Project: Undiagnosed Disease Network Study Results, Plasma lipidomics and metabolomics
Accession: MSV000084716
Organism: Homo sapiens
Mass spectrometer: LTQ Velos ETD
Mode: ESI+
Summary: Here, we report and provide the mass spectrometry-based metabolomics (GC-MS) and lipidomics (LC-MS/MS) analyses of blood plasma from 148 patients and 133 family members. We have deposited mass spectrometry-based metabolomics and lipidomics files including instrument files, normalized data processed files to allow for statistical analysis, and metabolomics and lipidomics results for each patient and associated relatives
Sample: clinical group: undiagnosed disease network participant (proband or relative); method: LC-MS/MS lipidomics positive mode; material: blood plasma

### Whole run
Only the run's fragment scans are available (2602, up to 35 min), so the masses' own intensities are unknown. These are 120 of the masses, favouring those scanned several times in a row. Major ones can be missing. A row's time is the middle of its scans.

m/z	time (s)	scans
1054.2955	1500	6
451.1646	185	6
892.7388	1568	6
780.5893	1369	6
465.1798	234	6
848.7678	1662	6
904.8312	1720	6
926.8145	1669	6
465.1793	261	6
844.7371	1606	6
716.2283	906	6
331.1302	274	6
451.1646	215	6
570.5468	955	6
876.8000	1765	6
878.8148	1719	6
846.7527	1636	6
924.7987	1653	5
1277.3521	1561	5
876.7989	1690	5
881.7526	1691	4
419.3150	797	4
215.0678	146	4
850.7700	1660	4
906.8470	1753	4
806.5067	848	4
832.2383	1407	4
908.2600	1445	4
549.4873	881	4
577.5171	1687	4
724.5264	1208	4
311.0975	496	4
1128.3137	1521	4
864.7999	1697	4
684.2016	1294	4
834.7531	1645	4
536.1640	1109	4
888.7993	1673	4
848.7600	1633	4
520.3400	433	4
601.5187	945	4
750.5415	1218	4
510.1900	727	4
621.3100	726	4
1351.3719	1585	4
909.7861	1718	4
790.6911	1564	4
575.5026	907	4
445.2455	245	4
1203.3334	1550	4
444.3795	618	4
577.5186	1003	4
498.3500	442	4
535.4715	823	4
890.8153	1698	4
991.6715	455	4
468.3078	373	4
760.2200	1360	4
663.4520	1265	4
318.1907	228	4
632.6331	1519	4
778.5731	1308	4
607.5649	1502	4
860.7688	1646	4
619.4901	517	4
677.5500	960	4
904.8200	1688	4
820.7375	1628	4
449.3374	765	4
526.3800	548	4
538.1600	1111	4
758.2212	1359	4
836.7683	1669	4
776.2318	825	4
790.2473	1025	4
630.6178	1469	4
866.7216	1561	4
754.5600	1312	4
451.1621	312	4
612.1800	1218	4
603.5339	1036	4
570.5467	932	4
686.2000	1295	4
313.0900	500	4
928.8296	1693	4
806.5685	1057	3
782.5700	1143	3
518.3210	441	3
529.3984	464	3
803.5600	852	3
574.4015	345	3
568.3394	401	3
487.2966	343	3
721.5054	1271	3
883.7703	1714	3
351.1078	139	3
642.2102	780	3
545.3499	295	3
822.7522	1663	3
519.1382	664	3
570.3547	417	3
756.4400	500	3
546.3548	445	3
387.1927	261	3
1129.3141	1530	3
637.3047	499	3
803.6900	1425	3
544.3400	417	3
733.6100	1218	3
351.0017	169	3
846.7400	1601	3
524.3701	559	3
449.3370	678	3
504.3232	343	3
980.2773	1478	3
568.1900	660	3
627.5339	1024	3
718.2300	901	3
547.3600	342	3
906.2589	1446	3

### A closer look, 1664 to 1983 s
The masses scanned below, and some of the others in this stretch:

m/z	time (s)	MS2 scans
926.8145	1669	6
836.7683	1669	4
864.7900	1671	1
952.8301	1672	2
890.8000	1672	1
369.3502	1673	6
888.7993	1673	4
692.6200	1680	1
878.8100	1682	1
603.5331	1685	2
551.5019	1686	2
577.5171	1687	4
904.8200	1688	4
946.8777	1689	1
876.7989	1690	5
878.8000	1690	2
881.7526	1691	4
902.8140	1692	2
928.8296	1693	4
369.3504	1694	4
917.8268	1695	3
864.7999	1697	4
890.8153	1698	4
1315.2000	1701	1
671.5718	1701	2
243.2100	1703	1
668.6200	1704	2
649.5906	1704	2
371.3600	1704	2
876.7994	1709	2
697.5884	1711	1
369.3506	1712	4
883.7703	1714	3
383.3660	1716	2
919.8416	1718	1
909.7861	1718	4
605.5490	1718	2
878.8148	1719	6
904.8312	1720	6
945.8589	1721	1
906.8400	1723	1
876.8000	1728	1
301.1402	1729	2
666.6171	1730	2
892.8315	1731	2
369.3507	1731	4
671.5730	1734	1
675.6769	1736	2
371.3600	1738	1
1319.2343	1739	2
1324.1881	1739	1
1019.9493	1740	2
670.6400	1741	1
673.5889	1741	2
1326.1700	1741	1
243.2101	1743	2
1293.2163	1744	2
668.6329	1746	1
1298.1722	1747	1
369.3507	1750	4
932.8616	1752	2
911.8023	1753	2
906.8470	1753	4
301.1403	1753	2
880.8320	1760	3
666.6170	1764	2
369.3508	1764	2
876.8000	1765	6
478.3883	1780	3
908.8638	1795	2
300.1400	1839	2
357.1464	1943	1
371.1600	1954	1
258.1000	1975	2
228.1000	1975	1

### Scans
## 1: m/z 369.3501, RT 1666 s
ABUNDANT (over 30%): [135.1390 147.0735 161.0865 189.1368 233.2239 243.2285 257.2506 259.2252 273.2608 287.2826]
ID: Best ion formula, uncertain: C27H45+. A better scan would help confirm this. Some main peaks are unassigned, so the spectrum may be mixed.

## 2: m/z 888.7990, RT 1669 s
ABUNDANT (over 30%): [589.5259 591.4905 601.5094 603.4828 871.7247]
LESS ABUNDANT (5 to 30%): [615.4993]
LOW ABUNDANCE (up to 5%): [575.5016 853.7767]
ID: Ion formula C56H106NO6+; adduct and structure open.

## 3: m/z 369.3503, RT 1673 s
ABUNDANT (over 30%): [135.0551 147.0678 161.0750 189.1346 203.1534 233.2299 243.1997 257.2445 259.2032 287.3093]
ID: Best ion formula, uncertain: C27H45+. A better scan would help confirm this. Some main peaks are unassigned, so the spectrum may be mixed.

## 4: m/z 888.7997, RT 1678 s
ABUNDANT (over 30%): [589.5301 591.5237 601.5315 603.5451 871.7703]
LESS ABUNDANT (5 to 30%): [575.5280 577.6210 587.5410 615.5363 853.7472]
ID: Ion formula C56H106NO6+; adduct and structure open. A better scan would help confirm this. Confidence 0.98.
Fragment ions: m/z 575.5280 C37H69NO3+•; m/z 587.5410 C39H71O3+; m/z 591.5237 C37H69NO4+•; m/z 615.5363 C40H71O4+

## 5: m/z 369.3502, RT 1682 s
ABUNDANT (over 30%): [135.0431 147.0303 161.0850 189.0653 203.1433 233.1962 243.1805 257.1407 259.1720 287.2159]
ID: Ion formula C27H45+; adduct and structure open. A better scan would help confirm this. Some main peaks are unassigned, so the spectrum may be mixed.

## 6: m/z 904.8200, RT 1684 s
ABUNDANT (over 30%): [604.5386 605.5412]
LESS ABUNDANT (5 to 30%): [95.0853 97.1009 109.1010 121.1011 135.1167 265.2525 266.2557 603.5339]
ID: Ion formula C57H108NO6+; adduct and structure open. What was isolated is the M+2 isotope of that ion.

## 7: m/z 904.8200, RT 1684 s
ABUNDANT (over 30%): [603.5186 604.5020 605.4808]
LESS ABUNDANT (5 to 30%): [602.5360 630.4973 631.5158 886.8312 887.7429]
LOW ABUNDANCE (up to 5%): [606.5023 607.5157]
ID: Ion formula C57H108NO6+; adduct and structure open. What was isolated is the M+2 isotope of that ion.

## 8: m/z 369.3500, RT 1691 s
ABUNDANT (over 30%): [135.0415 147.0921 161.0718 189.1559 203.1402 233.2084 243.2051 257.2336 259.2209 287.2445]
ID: Best ion formula, uncertain: C27H45+. A better scan would help confirm this. Some main peaks are unassigned, so the spectrum may be mixed.

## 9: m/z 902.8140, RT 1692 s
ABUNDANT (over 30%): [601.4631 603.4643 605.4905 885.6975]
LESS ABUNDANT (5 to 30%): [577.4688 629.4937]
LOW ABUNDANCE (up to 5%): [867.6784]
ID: Best ion formula, uncertain: C57H108NO6+. Some main peaks are unassigned, so the spectrum may be mixed.

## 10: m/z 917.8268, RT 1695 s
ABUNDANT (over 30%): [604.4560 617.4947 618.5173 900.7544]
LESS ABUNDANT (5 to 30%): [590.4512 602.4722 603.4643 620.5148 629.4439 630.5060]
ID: Best ion formula, uncertain: C57H109N2O6+. This ion alone may not settle the call. Some main peaks are unassigned, so the spectrum may be mixed.

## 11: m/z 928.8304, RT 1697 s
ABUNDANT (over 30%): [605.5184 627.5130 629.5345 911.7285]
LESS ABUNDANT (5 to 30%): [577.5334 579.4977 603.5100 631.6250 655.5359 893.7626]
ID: Ion formula C59H110NO6+; adduct and structure open. Some main peaks are unassigned, so the spectrum may be mixed.

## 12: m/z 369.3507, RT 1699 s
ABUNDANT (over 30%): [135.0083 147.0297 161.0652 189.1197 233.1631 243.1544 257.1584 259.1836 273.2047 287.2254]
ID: Best ion formula, uncertain: C27H45+. A better scan would help confirm this. Some main peaks are unassigned, so the spectrum may be mixed.

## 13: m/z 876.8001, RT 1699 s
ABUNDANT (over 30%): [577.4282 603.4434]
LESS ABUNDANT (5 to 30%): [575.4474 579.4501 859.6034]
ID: Ion formula C55H106NO6+; adduct and structure open. A better scan would help confirm this. Some main peaks are unassigned, so the spectrum may be mixed.

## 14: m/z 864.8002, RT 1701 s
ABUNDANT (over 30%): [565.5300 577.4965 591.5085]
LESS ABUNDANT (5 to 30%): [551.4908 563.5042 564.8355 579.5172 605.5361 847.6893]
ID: Best ion formula, uncertain: C54H106NO6+. Some main peaks are unassigned, so the spectrum may be mixed.

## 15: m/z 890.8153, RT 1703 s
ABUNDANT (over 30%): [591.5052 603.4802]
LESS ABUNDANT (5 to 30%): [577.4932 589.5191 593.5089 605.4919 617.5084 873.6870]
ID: Ion formula C56H108NO6+; adduct and structure open. A better scan would help confirm this. Some main peaks are unassigned, so the spectrum may be mixed.

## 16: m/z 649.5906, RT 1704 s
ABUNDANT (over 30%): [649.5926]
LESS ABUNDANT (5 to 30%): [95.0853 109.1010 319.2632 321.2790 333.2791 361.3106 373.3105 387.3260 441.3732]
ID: Best ion formula, uncertain: C45H77O2+. Confidence 0.77.
Fragment ions: m/z 95.0853 C7H11+; m/z 109.1010 C8H13+; m/z 319.2632 C21H35O2+; m/z 321.2790 C21H37O2+; m/z 333.2791 C22H37O2+; m/z 361.3106 C24H41O2+; m/z 373.3105 C25H41O2+; m/z 387.3260 C26H43O2+; m/z 441.3732 C30H49O2+; m/z 649.5926 C45H77O2+ (precursor)

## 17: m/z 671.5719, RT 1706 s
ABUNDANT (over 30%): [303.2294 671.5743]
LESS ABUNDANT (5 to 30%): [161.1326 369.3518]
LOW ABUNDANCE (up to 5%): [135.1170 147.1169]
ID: [M+Na]+ of C45H76O2. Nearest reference: CE 18:2; the fit is partial. The chain is known only by its carbons and double bonds.
Fragment ions: m/z 161.1326 C12H17+; m/z 303.2294 C18H32NaO2+; m/z 369.3518 C27H45+; m/z 671.5743 C45H76NaO2+ (precursor)

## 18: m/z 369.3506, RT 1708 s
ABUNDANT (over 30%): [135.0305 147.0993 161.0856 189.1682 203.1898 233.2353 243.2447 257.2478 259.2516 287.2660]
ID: Ion formula C27H45+; adduct and structure open. A better scan would help confirm this. Some main peaks are unassigned, so the spectrum may be mixed.

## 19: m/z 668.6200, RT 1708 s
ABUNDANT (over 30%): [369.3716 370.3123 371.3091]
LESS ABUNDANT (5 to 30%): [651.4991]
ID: Best ion formula, uncertain: C41H82NO5+. A better scan would help confirm this. Some main peaks are unassigned, so the spectrum may be mixed.

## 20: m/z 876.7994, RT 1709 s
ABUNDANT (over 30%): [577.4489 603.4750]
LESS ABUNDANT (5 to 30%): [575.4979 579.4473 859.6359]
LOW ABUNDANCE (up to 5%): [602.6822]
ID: Ion formula C55H106NO6+; adduct and structure open. A better scan would help confirm this. Some main peaks are unassigned, so the spectrum may be mixed.

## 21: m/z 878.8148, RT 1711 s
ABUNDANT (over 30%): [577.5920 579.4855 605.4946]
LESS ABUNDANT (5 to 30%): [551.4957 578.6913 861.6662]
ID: Best ion formula, uncertain: C55H108NO6+. Confidence 0.84. Class: Glycerolipids.
Fragment ions: m/z 577.5920 C39H77O2+; m/z 579.4855 C35H65NO5+•

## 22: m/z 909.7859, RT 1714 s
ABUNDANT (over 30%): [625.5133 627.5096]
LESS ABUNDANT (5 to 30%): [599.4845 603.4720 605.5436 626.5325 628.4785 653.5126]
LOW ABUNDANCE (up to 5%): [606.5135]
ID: Ion formula C57H106NaO6+; adduct and structure open. A better scan would help confirm this.

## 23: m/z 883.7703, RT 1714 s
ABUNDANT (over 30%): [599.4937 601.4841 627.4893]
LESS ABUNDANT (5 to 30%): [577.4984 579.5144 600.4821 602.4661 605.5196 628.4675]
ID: Best ion formula, uncertain: C55H104NaO6+. A better scan would help confirm this.

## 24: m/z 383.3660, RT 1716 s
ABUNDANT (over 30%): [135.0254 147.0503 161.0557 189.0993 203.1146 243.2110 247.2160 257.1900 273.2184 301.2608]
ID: Ion formula C28H47+; adduct and structure open. A better scan would help confirm this. Some main peaks are unassigned, so the spectrum may be mixed.

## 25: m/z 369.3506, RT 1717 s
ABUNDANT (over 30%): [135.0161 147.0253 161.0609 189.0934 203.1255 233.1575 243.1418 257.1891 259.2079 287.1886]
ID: Ion formula C27H45+; adduct and structure open. A better scan would help confirm this. Some main peaks are unassigned, so the spectrum may be mixed.

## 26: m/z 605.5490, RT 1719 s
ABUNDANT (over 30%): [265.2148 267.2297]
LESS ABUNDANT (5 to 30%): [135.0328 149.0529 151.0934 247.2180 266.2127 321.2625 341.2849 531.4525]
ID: Ion formula C39H73O4+; adduct and structure open. A better scan would help confirm this.

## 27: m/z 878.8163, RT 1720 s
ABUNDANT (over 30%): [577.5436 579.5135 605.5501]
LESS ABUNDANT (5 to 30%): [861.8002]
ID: Best ion formula, uncertain: C55H108NO6+. Confidence 0.79.
Fragment ions: m/z 605.5501 C39H73O4+

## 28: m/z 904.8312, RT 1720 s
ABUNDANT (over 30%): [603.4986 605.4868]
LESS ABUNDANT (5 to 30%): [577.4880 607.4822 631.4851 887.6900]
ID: Best ion formula, uncertain: C57H110NO6+. Some main peaks are unassigned, so the spectrum may be mixed.

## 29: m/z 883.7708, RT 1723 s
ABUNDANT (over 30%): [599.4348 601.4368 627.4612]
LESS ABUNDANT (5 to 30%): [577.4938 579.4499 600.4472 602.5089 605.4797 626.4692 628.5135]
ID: Best ion formula, uncertain: C55H104NaO6+. A better scan would help confirm this. Some main peaks are unassigned, so the spectrum may be mixed.

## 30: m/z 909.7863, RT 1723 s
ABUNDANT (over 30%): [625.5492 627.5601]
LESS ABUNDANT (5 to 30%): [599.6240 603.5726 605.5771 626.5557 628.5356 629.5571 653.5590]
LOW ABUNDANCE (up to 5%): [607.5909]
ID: Ion formula C57H106NaO6+; adduct and structure open. A better scan would help confirm this.

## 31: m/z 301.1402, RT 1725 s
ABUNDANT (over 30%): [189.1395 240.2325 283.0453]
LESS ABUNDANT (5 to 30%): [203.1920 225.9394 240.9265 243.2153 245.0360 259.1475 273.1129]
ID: Best ion formula, uncertain: C16H22NaO4+. A better scan would help confirm this.

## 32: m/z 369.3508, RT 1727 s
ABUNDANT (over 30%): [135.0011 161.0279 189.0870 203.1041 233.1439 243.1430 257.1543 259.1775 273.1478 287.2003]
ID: Ion formula C27H45+; adduct and structure open. A better scan would help confirm this. Some main peaks are unassigned, so the spectrum may be mixed.

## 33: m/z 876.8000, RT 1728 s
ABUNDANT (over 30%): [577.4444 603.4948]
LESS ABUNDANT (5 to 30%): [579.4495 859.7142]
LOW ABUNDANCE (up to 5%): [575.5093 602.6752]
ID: Best ion formula, uncertain: C55H106NO6+. A better scan would help confirm this. Some main peaks are unassigned, so the spectrum may be mixed.

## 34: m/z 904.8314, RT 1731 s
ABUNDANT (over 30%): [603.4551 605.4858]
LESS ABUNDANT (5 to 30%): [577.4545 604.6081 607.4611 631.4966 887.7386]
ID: Ion formula C57H110NO6+; adduct and structure open. A better scan would help confirm this. Some main peaks are unassigned, so the spectrum may be mixed.

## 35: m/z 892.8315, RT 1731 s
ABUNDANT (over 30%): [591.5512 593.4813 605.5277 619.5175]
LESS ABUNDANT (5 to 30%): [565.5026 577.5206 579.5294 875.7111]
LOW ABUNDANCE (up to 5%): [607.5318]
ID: Ion formula C56H110NO6+; adduct and structure open. A better scan would help confirm this. Some main peaks are unassigned, so the spectrum may be mixed.

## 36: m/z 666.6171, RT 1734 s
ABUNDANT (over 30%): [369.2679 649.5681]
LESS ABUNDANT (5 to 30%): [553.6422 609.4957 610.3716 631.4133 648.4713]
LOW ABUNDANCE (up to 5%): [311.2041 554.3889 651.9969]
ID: Best ion formula, uncertain: C45H80NO2+. A better scan would help confirm this.

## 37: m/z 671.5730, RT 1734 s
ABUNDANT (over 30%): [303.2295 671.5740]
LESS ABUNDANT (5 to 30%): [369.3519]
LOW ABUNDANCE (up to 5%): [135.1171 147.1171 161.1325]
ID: [M+Na]+ of CE 18:2, C45H76O2; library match, given at the level the spectrum supports. Double-bond position and branching are not determined.
Fragment ions: m/z 161.1325 C12H17+; m/z 303.2295 C18H32NaO2+; m/z 369.3519 C27H45+; m/z 671.5740 C45H76NaO2+ (precursor)

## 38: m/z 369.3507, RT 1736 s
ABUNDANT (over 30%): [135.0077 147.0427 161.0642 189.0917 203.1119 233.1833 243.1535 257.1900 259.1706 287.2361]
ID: Ion formula C27H45+; adduct and structure open. A better scan would help confirm this. Some main peaks are unassigned, so the spectrum may be mixed.

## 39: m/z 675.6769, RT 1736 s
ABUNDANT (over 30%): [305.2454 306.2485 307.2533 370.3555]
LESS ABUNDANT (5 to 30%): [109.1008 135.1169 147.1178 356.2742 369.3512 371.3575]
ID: Fragments with one fitting formula: 135.1169 C10H15+, 109.1008 C8H13+. No formula scored well. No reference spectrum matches.

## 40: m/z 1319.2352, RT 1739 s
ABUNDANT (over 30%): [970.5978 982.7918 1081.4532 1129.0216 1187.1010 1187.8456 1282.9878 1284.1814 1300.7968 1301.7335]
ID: Ion formula C90H160NO4+; adduct and structure open. This ion alone may not settle the call.

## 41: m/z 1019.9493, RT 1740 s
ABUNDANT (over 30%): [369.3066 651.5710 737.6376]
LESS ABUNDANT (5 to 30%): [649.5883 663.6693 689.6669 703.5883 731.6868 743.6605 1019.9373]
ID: Best ion formula, uncertain: C72H123O2+. A better scan would help confirm this. Some main peaks are unassigned, so the spectrum may be mixed.

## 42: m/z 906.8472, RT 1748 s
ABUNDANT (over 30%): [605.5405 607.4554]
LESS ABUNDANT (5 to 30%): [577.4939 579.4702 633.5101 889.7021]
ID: Best ion formula, uncertain: C57H112NO6+. Confidence 0.70.
Fragment ions: m/z 605.5405 C38H71NO4+•

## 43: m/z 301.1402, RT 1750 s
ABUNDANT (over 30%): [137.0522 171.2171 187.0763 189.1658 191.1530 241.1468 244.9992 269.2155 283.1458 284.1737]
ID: Best ion formula, uncertain: C16H22NaO4+.

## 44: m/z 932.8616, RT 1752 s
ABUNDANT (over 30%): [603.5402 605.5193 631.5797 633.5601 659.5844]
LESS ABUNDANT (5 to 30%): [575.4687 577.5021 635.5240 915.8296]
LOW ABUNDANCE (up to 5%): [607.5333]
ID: Ion formula C59H114NO6+; adduct and structure open.

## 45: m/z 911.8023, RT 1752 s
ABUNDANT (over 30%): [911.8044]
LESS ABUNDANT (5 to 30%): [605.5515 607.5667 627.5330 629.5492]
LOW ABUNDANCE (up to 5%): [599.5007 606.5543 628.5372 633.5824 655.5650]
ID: Ion C57H108NaO6+, likely [M+Na]+ of C57H108O6; structure open. Confidence 0.87. Class: Glycerolipids.
Fragment ions: m/z 599.5007 C37H68NaO4+; m/z 605.5515 C39H73O4+; m/z 607.5667 C39H75O4+; m/z 627.5330 C39H72NaO4+; m/z 633.5824 C41H77O4+; m/z 655.5650 C41H76NaO4+; m/z 911.8044 C57H108NaO6+ (precursor)

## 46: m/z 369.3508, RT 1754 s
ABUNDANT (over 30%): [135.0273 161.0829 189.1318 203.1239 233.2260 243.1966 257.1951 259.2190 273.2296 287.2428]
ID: Ion formula C27H45+; adduct and structure open. A better scan would help confirm this. Some main peaks are unassigned, so the spectrum may be mixed.

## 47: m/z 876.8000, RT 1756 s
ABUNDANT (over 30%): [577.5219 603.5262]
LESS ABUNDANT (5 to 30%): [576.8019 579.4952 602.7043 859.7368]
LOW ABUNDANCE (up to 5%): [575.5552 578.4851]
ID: Ion formula C55H106NO6+; adduct and structure open.

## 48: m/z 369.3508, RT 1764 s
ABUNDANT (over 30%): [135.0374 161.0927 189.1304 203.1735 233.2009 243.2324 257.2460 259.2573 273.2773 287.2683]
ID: Best ion formula, uncertain: C27H45+. A better scan would help confirm this. Some main peaks are unassigned, so the spectrum may be mixed.

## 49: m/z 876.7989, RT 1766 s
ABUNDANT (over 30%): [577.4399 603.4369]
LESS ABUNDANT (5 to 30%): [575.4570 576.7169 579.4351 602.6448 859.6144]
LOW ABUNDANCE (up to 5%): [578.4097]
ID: Ion formula C55H106NO6+; adduct and structure open. A better scan would help confirm this. Some main peaks are unassigned, so the spectrum may be mixed.

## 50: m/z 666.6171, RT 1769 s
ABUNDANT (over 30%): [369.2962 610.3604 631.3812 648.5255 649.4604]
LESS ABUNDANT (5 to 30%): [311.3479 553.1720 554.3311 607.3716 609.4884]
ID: Best ion formula, uncertain: C45H80NO2+. A better scan would help confirm this. Some main peaks are unassigned, so the spectrum may be mixed.

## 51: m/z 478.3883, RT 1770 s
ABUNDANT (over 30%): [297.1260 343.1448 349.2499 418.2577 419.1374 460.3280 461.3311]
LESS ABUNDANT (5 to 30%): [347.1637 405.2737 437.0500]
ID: Best ion formula, uncertain: C29H52NO4+. A better scan would help confirm this. Some main peaks are unassigned, so the spectrum may be mixed.

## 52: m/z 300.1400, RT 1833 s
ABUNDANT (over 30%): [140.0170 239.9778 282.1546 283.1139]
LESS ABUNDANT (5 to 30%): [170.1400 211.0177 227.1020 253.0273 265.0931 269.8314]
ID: Precursor loses NH3 to 283.1139. Fragments with one fitting formula: 170.1400 C7H16N5+. No formula scored well. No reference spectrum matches.

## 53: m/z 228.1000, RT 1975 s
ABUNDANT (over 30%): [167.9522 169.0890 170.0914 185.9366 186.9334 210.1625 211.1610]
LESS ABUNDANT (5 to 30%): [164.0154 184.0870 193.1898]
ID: No formula scored well. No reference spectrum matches.

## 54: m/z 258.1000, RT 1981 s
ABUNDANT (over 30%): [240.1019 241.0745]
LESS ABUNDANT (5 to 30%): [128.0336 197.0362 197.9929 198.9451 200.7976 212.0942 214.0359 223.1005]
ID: Precursor loses NH3 to 241.0745, CH2O2 to 212.0942. No formula scored well. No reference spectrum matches.

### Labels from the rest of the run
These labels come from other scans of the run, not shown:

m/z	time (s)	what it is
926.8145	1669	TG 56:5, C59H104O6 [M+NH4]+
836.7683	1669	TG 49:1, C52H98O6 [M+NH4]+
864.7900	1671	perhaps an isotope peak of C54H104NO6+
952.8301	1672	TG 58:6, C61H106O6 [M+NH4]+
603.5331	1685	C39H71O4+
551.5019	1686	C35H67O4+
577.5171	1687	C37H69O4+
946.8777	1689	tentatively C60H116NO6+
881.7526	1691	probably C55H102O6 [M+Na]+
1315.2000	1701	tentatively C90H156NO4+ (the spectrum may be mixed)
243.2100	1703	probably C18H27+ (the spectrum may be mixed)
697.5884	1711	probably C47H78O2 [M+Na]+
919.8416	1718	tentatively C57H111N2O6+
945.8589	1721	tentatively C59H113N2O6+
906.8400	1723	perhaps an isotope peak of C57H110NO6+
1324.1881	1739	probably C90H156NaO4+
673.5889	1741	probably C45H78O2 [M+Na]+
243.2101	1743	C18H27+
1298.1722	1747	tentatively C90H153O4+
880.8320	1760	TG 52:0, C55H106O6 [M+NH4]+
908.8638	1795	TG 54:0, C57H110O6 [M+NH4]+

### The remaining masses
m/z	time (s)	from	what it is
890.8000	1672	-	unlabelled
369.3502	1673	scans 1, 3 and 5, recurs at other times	tentatively C27H45+ (the spectrum may be mixed) (perhaps background, or a peak's tail)
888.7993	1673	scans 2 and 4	probably C56H106NO6+
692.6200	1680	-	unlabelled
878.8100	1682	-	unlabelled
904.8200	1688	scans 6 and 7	perhaps an isotope peak of C57H108NO6+
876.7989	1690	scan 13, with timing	probably [M+NH4]+ of the molecule that gives 881.7526 (C55H102O6)
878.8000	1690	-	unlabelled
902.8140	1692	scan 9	tentatively C57H108NO6+ (the spectrum may be mixed)
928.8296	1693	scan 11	probably C59H110NO6+ (the spectrum may be mixed)
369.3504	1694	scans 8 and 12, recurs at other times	tentatively C27H45+ (the spectrum may be mixed) (perhaps background, or a peak's tail)
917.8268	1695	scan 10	tentatively C57H109N2O6+ (the spectrum may be mixed)
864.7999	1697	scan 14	tentatively C54H106NO6+ (the spectrum may be mixed)
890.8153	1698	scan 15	probably C56H108NO6+ (the spectrum may be mixed)
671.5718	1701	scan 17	tentatively CE 18:2 or an isomer, C45H76O2 [M+Na]+
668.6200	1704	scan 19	tentatively C41H82NO5+ (the spectrum may be mixed)
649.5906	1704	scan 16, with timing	probably [M+H]+ of the molecule that gives 671.5718 (tentatively CE 18:2 or an isomer)
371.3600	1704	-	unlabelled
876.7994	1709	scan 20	probably C55H106NO6+ (the spectrum may be mixed)
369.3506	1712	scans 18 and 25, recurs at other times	probably C27H45+ (the spectrum may be mixed) (perhaps background, or a peak's tail)
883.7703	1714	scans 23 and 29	tentatively C55H104NaO6+
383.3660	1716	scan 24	probably C28H47+ (the spectrum may be mixed)
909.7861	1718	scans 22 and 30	probably C57H106NaO6+
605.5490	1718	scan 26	probably C39H73O4+
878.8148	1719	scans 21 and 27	tentatively C55H108NO6+
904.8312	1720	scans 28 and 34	tentatively C57H110NO6+ (the spectrum may be mixed)
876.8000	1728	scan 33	tentatively C55H106NO6+ (the spectrum may be mixed)
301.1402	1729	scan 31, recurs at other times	tentatively C16H22NaO4+ (perhaps background, or a peak's tail)
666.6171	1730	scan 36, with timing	probably [M+NH4]+ of the molecule that gives 671.5730 (putatively CE 18:2)
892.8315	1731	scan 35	probably C56H110NO6+ (the spectrum may be mixed)
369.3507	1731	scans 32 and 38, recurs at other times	probably C27H45+ (the spectrum may be mixed) (perhaps background, or a peak's tail)
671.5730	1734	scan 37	putatively CE 18:2, C45H76O2 [M+Na]+
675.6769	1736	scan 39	unlabelled
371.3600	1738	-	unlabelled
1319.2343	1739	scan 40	probably C90H160NO4+
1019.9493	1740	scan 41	tentatively C72H123O2+ (the spectrum may be mixed)
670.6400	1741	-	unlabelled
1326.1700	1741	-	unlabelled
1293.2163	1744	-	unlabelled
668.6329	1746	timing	probably [M+NH4]+ of the molecule that gives 673.5889 (C45H78O2)
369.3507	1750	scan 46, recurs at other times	probably C27H45+ (the spectrum may be mixed) (perhaps background, or a peak's tail)
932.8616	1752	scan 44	probably C59H114NO6+
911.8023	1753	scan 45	probably C57H108O6 [M+Na]+
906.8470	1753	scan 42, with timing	probably [M+NH4]+ of the molecule that gives 911.8023 (C57H108O6)
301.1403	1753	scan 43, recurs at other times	tentatively C16H22NaO4+ (perhaps background, or a peak's tail)
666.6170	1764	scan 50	tentatively C45H80NO2+ (the spectrum may be mixed)
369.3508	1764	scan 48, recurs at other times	tentatively C27H45+ (the spectrum may be mixed) (perhaps background, or a peak's tail)
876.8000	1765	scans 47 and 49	probably C55H106NO6+
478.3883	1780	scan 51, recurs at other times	tentatively C29H52NO4+ (the spectrum may be mixed) (perhaps background, or a peak's tail)
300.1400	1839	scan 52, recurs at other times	unlabelled (perhaps background, or a peak's tail)
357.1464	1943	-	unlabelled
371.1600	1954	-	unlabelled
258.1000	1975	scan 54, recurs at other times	unlabelled (perhaps background, or a peak's tail)
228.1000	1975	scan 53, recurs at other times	unlabelled (perhaps background, or a peak's tail)

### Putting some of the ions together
- At 1691 s, 2 masses probably come from one molecule, C55H102O6: 881.7526 [M+Na]+ and 876.7989 [M+NH4]+.
- At 1701 s, 2 masses probably come from one molecule, tentatively CE 18:2 or an isomer (C45H76O2): 671.5718 [M+Na]+ and 649.5906 [M+H]+.
- At 1734 s, 2 masses probably come from one molecule, putatively CE 18:2 (C45H76O2): 671.5730 [M+Na]+ and 666.6171 [M+NH4]+.
- At 1741 s, 2 masses probably come from one molecule, C45H78O2: 673.5889 [M+Na]+ and 668.6329 [M+NH4]+.
- At 1753 s, 2 masses probably come from one molecule, C57H108O6: 911.8023 [M+Na]+ and 906.8470 [M+NH4]+.